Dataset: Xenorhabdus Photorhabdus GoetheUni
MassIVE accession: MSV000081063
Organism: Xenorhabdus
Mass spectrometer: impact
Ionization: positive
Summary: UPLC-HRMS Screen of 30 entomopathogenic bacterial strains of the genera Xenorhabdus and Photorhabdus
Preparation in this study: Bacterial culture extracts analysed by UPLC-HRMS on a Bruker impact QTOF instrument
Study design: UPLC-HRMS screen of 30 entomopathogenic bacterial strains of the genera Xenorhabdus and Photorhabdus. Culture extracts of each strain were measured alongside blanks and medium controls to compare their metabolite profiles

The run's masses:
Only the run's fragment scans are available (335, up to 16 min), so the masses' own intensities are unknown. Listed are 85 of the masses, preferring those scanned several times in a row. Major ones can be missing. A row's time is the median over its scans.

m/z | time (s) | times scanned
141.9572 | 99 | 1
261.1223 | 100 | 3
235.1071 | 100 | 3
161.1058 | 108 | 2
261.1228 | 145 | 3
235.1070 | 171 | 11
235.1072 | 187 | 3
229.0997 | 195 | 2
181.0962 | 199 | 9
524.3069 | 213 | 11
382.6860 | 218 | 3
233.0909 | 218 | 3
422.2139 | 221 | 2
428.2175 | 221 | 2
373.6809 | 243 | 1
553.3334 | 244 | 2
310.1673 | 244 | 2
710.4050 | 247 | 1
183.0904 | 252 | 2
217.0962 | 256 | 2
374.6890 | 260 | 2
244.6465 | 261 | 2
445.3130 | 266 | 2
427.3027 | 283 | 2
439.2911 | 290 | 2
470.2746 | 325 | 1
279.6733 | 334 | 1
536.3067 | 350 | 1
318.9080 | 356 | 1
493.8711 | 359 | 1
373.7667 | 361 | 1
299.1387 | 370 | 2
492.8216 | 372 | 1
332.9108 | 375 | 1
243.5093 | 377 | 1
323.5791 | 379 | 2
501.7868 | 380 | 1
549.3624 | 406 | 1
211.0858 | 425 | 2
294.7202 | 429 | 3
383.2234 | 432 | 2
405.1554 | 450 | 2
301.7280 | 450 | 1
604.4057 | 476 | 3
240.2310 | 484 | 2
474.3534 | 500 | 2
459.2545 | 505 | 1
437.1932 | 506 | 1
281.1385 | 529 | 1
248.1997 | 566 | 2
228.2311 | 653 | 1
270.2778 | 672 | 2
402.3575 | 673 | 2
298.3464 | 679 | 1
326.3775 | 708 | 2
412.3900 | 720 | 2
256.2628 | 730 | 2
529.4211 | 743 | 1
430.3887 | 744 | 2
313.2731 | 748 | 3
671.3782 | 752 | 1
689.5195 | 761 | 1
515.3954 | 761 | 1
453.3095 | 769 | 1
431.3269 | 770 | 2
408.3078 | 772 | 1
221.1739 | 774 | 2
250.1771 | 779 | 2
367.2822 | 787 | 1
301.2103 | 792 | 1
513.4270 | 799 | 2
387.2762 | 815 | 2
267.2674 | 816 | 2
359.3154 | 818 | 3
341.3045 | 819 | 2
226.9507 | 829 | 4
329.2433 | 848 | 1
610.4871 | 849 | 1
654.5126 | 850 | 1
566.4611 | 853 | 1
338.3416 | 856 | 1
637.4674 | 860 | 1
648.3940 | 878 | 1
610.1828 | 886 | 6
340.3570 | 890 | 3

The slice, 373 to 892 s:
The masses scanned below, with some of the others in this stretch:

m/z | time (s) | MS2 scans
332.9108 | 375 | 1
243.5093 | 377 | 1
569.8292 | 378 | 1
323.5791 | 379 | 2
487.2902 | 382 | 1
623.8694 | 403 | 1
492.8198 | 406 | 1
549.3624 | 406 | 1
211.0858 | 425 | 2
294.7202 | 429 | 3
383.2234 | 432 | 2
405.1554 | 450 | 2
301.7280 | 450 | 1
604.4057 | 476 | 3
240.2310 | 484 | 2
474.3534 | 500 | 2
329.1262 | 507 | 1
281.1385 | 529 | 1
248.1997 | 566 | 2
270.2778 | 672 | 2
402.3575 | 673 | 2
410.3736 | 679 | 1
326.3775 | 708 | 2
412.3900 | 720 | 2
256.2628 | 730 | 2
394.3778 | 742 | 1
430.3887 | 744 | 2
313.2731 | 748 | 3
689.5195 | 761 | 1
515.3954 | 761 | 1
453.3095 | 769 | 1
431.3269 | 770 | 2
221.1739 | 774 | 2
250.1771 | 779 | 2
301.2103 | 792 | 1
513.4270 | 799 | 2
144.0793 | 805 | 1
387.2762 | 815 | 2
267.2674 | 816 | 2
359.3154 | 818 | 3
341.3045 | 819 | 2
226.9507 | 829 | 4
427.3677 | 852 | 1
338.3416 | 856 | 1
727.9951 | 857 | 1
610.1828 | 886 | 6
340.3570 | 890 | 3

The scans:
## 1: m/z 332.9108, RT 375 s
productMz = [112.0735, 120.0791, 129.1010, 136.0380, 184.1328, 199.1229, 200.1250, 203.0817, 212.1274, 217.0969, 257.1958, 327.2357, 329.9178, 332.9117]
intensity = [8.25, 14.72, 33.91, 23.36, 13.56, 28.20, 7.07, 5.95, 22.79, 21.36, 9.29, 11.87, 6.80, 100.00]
No formula scored well. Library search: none.

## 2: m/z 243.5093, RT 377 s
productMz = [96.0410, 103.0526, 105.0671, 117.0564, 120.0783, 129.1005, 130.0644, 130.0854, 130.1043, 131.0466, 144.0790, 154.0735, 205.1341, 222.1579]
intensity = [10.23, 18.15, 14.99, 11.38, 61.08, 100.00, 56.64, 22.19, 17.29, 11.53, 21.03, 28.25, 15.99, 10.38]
No formula scored well. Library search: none.

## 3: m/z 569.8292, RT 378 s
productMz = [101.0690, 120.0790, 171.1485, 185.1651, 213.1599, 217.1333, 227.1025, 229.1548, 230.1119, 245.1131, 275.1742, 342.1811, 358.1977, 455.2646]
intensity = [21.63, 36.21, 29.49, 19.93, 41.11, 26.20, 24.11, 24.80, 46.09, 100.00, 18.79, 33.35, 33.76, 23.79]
Low-mass fragments fit 101.0690 C4H9N2O+. No formula scored well. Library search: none.

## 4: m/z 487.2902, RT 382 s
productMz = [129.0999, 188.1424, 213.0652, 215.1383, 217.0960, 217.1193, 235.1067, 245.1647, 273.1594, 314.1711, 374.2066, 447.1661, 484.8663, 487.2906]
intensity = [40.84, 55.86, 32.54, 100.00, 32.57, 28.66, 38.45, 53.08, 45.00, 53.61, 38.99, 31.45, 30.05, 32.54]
C26H39N4O5+; most likely C26H38N4O5 as [M+H]+. No structure assigned. This scan alone may not settle the call. Confidence 0.72.
Annotated peaks:
487.2906 = C26H39N4O5+ precursor
273.1594 = C16H21N2O2+
245.1647 = C15H21N2O+
235.1067 = C12H15N2O3+
217.0960 = C12H13N2O2+
215.1383 = C10H19N2O3+
213.0652 = C12H9N2O2+
188.1424 = C13H18N+
129.0999 = C6H13N2O+

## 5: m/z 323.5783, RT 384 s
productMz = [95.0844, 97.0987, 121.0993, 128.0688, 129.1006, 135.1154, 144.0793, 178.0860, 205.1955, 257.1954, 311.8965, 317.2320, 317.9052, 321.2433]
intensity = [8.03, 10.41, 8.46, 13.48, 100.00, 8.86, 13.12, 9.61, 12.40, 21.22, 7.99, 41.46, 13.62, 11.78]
Low-mass fragments fit 97.0987 C7H13+. No formula scored well. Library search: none.

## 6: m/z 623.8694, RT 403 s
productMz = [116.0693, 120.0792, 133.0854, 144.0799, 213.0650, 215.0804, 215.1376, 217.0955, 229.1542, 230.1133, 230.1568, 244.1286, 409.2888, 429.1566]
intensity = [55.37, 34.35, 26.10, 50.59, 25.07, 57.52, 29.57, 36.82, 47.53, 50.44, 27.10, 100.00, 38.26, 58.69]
Low-mass fragments fit 116.0693 C5H10NO2+. No formula scored well. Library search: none.

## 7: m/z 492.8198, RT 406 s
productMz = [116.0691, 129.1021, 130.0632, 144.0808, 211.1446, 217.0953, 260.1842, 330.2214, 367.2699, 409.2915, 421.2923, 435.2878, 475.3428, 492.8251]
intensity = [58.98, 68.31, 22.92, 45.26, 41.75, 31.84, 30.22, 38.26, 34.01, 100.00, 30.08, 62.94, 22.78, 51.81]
Low-mass fragments fit 116.0691 C5H10NO2+. No formula scored well. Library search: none.

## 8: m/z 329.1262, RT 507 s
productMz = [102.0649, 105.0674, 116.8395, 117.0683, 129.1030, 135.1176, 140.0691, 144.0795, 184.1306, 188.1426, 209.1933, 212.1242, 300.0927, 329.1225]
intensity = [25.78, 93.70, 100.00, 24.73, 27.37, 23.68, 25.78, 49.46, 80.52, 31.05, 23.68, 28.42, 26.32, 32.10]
Low-mass fragments fit 135.1176 C10H15+, 129.1030 C6H13N2O+. No formula scored well. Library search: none.

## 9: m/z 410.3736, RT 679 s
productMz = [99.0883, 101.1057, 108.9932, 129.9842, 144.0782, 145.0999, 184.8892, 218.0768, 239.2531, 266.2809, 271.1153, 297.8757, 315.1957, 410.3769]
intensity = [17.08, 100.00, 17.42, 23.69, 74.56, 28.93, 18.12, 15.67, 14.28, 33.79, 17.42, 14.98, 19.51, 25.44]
Low-mass fragments fit 101.1057 C5H13N2+. No formula scored well. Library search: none.

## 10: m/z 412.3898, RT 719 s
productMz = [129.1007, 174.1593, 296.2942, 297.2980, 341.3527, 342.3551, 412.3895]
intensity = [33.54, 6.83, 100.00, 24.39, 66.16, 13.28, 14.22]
Best ion formula, uncertain: C24H50N3O2+. Confidence 0.88.
Annotated peaks:
412.3895 = C24H50N3O2+ precursor
341.3527 = C21H45N2O+ (C3H5NO lost)
296.2942 = C19H38NO+ (C5H12N2O lost)
174.1593 = C8H20N3O+
129.1007 = C6H13N2O+

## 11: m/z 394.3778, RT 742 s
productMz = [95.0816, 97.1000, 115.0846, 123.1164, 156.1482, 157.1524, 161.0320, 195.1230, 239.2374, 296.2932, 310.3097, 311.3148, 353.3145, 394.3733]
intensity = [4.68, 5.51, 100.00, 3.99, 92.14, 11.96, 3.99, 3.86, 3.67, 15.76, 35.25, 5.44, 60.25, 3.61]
Low-mass fragments fit 115.0846 C5H11N2O+, 97.1000 C7H13+. No formula scored well. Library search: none.

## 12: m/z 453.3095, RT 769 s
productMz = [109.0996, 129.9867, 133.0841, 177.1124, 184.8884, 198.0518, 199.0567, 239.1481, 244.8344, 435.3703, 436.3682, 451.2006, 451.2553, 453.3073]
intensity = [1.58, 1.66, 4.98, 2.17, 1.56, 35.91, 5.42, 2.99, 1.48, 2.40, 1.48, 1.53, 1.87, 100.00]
C26H42N2NaO3+; most likely C26H42N2O3 as [M+Na]+. No structure assigned. Another ion of the same compound would help confirm this. Confidence 0.79.
Annotated peaks:
453.3073 = C26H42N2NaO3+ precursor
239.1481 = C14H20N2Na+

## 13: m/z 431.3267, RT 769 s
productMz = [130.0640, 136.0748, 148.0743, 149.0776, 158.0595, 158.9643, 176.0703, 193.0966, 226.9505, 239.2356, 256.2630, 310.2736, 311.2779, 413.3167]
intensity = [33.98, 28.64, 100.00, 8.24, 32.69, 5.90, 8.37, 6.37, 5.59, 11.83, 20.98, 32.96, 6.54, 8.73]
Comes out with scan 12, and the two masses fit one molecule, C26H42N2O3, as [M+Na]+ there and [M+H]+ here. That would make the ion C26H43N2O3+.
Annotated peaks:
413.3167 = C26H41N2O2+ (H2O lost)
310.2736 = C19H36NO2+ (C7H7NO lost)
256.2630 = C16H34NO+ (C10H9NO2 lost)
239.2356 = C16H31O+ (C10H12N2O2 lost)
193.0966 = C10H13N2O2+
176.0703 = C10H10NO2+
158.0595 = C10H8NO+
148.0743 = C9H10NO+
136.0748 = C8H10NO+
130.0640 = C9H8N+
Possible structures for C26H42N2O3 [M+H]+ (probability):
19% CCCCCCCCCCCCCCCC(=O)NCCC(=O)c1ccccc1NC=O (in silico)
81% something else

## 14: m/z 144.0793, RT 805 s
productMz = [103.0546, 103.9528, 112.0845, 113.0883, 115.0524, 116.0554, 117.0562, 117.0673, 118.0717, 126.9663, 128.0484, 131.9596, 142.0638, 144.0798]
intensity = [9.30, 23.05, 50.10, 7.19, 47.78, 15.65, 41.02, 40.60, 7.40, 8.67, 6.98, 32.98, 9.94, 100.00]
Best ion formula, uncertain: C10H10N+.

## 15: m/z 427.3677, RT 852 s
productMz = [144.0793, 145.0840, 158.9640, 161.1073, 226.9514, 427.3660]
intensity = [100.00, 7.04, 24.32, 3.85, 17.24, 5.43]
[M+H]+ of C28H46N2O; a weak lead is Tryptamide 426.4, CCCCCCCCCCCCCCCCCC(=O)NCCc1c[nH]c2ccccc12 or something close to it. Confidence 0.56. Class: Indoles and derivatives.
Annotated peaks:
427.3660 = C28H47N2O+ precursor
144.0793 = C10H10N+
Possible structures for C28H46N2O [M+H]+ (probability):
46% Tryptamide 426.4, CCCCCCCCCCCCCCCCCC(=O)NCCc1c[nH]c2ccccc12
54% something else

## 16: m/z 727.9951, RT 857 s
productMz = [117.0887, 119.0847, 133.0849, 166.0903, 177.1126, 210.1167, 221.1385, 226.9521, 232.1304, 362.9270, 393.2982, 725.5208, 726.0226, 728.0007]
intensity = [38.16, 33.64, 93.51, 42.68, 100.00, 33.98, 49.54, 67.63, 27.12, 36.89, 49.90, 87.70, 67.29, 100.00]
No formula scored well. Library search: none.

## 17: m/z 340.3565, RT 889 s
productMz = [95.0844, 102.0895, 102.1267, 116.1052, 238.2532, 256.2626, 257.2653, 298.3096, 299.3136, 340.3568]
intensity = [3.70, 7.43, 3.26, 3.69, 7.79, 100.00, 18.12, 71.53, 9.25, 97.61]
C22H46NO+; most likely C22H45NO as [M+H]+. No structure assigned. Confidence 0.94. Class: Fatty Acyls.
Annotated peaks:
340.3568 = C22H46NO+ precursor
298.3096 = C19H40NO+ (C3H6 lost)
256.2626 = C16H34NO+ (C6H12 lost)
238.2532 = C16H32N+ (C6H14O lost)
102.0895 = C5H12NO+
Possible structures for C22H45NO [M+H]+ (probability):
13% N-hexylhexadecanamide, CCCCCCCCCCCCCCCC(=O)NCCCCCC
87% something else

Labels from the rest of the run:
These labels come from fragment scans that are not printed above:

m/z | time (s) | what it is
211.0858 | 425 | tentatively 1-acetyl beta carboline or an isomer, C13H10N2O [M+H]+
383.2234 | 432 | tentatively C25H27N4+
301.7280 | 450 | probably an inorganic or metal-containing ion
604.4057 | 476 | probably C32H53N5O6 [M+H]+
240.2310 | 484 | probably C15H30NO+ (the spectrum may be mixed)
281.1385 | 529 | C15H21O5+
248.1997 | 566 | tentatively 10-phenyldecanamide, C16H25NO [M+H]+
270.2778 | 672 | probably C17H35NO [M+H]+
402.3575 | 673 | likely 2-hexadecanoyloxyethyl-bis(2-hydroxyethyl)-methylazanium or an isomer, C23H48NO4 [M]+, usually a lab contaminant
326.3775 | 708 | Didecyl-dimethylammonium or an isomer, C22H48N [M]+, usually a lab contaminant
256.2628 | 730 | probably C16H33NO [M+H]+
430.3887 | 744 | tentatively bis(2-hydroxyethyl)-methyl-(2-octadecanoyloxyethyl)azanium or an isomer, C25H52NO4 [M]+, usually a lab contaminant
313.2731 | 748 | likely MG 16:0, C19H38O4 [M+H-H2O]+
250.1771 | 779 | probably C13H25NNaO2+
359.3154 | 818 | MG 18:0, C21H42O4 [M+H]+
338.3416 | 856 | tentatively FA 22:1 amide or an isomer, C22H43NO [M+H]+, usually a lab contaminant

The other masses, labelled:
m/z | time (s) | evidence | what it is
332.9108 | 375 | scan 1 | unknown
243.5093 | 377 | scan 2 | unknown
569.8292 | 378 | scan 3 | unknown
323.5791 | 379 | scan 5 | unknown
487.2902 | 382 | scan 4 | probably C26H38N4O5 [M+H]+
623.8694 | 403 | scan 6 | unknown
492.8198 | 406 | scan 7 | unknown
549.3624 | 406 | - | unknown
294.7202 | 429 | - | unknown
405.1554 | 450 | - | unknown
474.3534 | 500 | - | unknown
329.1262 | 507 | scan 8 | unknown
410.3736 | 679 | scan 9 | unknown
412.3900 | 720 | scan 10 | tentatively C24H50N3O2+
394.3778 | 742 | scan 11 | unknown
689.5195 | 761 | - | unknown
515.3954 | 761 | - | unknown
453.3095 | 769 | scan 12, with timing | probably [M+Na]+ of the molecule that gives 431.3269 (C26H42N2O3)
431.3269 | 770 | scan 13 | probably C26H42N2O3 [M+H]+
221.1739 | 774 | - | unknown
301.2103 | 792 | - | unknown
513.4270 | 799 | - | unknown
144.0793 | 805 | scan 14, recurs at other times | tentatively C10H10N+ (perhaps background, or a peak's tail)
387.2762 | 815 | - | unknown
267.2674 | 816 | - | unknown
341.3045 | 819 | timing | probably [M+H-H2O]+ of the molecule that gives 359.3154 (MG 18:0)
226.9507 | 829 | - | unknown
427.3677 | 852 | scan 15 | tentatively Tryptamide 426.4 or an isomer, C28H46N2O [M+H]+
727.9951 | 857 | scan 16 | unknown
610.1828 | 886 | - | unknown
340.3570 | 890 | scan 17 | probably C22H45NO [M+H]+

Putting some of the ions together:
- At 770 s, 2 masses probably come from one molecule, C26H42N2O3: 431.3269 [M+H]+ and 453.3095 [M+Na]+.
- At 818 s, 2 masses probably come from one molecule, MG 18:0 (C21H42O4): 359.3154 [M+H]+ and 341.3045 [M+H-H2O]+.